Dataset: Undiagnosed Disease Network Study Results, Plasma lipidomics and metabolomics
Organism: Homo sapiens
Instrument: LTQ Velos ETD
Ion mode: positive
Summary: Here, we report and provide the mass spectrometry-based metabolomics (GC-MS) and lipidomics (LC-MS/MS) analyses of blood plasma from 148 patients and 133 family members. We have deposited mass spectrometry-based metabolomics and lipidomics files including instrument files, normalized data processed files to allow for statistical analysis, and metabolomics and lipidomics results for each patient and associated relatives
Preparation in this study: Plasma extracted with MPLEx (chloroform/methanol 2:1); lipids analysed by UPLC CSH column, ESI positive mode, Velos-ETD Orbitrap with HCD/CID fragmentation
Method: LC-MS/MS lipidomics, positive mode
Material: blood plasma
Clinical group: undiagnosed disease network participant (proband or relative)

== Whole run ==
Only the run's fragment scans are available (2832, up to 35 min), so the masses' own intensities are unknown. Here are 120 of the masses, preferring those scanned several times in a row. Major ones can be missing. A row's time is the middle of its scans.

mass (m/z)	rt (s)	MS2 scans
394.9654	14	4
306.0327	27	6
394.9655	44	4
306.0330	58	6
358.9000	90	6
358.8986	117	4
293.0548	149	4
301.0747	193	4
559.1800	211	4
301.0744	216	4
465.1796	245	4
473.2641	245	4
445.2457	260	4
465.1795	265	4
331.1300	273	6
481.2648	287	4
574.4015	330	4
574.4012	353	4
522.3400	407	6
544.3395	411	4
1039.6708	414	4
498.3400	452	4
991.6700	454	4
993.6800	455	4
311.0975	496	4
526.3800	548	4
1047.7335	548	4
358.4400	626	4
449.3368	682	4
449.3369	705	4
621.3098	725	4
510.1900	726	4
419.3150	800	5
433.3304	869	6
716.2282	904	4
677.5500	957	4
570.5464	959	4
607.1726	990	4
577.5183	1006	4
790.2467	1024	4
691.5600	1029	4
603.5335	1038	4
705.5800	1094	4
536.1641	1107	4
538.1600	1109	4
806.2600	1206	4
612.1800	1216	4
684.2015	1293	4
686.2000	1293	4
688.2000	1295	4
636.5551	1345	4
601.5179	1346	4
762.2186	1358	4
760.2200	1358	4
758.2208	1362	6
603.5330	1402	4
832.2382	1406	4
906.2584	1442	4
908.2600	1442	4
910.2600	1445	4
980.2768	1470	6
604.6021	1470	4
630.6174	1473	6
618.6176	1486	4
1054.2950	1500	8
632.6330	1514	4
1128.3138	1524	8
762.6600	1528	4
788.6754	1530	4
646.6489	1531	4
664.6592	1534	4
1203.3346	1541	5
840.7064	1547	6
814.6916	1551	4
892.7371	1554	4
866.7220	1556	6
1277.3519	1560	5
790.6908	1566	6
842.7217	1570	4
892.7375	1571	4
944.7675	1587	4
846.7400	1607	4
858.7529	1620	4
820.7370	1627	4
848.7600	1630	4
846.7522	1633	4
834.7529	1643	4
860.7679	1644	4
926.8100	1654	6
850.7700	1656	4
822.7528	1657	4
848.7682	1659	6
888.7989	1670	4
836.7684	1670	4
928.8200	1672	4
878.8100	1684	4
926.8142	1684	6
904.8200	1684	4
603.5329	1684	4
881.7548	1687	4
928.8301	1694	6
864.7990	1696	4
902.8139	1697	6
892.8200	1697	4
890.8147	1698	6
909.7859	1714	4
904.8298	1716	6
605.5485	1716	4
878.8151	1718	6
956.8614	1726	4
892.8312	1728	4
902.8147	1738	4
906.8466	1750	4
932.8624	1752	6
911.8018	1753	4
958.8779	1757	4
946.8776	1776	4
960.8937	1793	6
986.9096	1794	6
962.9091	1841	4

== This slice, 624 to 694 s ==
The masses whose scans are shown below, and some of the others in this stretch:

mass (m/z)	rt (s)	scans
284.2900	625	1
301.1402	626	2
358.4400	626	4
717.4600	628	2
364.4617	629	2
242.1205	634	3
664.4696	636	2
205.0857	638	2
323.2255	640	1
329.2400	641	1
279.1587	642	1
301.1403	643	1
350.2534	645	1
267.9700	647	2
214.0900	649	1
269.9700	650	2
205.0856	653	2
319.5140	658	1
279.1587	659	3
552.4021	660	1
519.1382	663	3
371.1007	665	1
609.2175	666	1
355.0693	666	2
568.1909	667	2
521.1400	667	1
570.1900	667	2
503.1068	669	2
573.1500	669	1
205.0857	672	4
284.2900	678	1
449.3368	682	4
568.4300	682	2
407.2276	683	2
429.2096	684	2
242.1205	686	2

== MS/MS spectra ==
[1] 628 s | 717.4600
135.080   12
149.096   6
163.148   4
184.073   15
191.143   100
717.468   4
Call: [M+NH4]+ of C42H57N3O6, probably Antioxidant TH-1790, Cc1cc(C(C)(C)C)c(O)c(C)c1Cn1c(=O)n(Cc2c(C)cc(C(C)(C)C)c(O)c2C)c(=O)n(Cc2c(C)cc(C(C)(C)C)c(O)c2C)c1=O. (p = 0.82).
Peak assignments: 135.080: C9H11O+; 149.096: C10H13O+; 163.148: C12H19+; 191.143: C13H19O+ from *Cc1c(C)cc(C(C)(C)C)c(O)c1C
Possible structures for C42H57N3O6 [M+NH4]+ (probability): Antioxidant TH-1790, Cc1cc(C(C)(C)C)c(O)c(C)c1Cn1c(=O)n(Cc2c(C)cc(C(C)(C)C)c(O)c2C)c(=O)n(Cc2c(C)cc(C(C)(C)C)c(O)c2C)c1=O (0.82); something else (0.18)

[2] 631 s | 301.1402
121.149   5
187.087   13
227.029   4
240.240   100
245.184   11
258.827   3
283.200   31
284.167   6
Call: Composition C16H22NaO4+; not identified further. This ion alone may not settle the call. Some main peaks are unassigned, so the spectrum may be mixed.

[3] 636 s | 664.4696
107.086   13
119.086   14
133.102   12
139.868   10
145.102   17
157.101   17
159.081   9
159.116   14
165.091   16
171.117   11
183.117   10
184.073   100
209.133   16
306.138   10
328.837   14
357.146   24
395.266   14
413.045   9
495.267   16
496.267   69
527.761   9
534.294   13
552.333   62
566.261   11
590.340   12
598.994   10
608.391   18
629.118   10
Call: By mass alone: 171.117 C13H15+, 157.101 C12H13+, 145.102 C11H13+, 119.086 C9H11+, 107.086 C8H11+.

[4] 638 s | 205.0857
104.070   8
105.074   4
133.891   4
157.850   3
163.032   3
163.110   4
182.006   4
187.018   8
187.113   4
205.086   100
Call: Tentative composition C12H13O3+. This scan alone may not settle the call.

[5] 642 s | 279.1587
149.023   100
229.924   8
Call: Likely formula C16H22O4 ([M+H]+, ion C16H23O4+). (p = 0.92). Likely class: Benzene and substituted derivatives.
Peak assignments: 149.023: C8H5O3+ (loss of C8H18O)

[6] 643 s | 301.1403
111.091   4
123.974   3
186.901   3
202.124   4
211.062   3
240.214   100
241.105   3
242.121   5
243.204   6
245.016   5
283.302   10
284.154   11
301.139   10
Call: Tentative composition C16H22NaO4+. This scan alone may not settle the call. Some main peaks are unassigned, so the spectrum may be mixed.

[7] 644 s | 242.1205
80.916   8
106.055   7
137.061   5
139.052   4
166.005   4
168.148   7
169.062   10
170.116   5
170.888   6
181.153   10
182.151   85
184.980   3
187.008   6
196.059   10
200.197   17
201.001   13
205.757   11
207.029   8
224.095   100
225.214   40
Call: Tentative composition C12H20NO2S+. This scan alone may not settle the call. Some main peaks are unassigned, so the spectrum may be mixed.

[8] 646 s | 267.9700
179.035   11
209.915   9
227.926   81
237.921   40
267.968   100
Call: Reads as inorganic or metal-containing ion. (p = 0.80)

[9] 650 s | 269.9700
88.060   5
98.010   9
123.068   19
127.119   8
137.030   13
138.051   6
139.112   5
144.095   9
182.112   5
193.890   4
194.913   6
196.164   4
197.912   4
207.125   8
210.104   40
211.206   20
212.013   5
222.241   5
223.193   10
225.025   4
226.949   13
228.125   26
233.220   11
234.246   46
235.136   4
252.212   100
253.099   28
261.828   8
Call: Reads as inorganic or metal-containing ion. This scan alone may not settle the call. (p = 0.78)

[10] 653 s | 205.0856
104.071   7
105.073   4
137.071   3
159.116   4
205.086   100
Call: Tentative composition C12H13O3+. This scan alone may not settle the call.

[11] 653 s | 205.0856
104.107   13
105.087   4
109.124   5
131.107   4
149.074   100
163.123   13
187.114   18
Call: Tentative composition C12H13O3+. This scan alone may not settle the call. Some main peaks are unassigned, so the spectrum may be mixed.

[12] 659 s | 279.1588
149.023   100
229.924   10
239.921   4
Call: Likely formula C16H22O4 ([M+H]+, ion C16H23O4+). (p = 0.92). Likely class: Benzene and substituted derivatives.
Peak assignments: 149.023: C8H5O3+ (loss of C8H18O)

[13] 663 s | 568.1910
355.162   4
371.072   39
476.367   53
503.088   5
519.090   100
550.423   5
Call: Reads as siloxane background ion. This scan alone may not settle the call. (p = 0.93)

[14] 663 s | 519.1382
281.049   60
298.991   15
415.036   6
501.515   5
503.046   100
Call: Reads as siloxane background ion. This scan alone may not settle the call. (p = 0.93)

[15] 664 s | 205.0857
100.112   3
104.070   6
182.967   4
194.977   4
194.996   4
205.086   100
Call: Tentative composition C12H13O3+. This scan alone may not settle the call.

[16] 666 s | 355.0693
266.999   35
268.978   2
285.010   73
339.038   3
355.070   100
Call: Reads as siloxane background ion. (p = 0.95)

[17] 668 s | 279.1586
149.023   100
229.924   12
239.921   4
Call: Likely formula C16H22O4 ([M+H]+, ion C16H23O4+). (p = 0.92). Likely class: Benzene and substituted derivatives.
Peak assignments: 149.023: C8H5O3+ (loss of C8H18O)

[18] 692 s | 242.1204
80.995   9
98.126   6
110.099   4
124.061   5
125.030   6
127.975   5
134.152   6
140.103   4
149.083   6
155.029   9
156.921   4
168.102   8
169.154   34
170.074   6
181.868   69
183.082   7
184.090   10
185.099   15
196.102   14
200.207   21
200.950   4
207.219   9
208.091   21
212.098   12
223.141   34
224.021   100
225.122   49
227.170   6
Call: Tentative composition C12H20NO2S+. This scan alone may not settle the call. Some main peaks are unassigned, so the spectrum may be mixed.

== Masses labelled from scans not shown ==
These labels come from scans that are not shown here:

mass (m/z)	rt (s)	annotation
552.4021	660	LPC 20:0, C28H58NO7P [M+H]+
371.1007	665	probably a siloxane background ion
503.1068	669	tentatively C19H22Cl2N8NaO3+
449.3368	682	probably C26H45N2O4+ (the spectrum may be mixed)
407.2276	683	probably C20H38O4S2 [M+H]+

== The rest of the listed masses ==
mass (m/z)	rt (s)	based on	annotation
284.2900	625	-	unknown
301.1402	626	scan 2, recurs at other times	probably C16H22NaO4+ (the spectrum may be mixed) (perhaps background, or a peak's tail)
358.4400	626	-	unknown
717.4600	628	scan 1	likely Antioxidant TH-1790, C42H57N3O6 [M+NH4]+, usually a lab contaminant
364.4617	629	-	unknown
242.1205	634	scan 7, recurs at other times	tentatively C12H20NO2S+ (the spectrum may be mixed) (perhaps background, or a peak's tail)
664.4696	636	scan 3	unknown
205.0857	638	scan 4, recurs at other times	tentatively C12H13O3+ (perhaps background, or a peak's tail)
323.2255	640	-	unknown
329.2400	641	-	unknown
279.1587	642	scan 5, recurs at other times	probably C16H22O4 [M+H]+ (perhaps background, or a peak's tail)
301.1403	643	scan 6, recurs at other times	tentatively C16H22NaO4+ (the spectrum may be mixed) (perhaps background, or a peak's tail)
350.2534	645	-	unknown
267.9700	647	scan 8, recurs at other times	probably an inorganic or metal-containing ion (perhaps background, or a peak's tail)
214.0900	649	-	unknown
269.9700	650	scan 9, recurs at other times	probably an inorganic or metal-containing ion (perhaps background, or a peak's tail)
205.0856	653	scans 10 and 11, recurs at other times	tentatively C12H13O3+ (perhaps background, or a peak's tail)
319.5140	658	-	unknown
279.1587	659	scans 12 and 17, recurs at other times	probably C16H22O4 [M+H]+ (perhaps background, or a peak's tail)
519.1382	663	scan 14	probably a siloxane background ion
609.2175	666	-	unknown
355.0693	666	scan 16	probably a siloxane background ion
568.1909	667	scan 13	probably a siloxane background ion
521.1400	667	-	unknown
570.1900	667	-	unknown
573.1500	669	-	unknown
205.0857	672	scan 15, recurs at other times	tentatively C12H13O3+ (perhaps background, or a peak's tail)
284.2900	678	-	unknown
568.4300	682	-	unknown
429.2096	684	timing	probably [M+Na]+ of the molecule that gives 407.2276 (C20H38O4S2)
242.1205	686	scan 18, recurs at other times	tentatively C12H20NO2S+ (the spectrum may be mixed) (perhaps background, or a peak's tail)

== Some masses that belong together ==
- At 683 s, 2 masses probably come from one molecule, C20H38O4S2: 407.2276 [M+H]+ and 429.2096 [M+Na]+.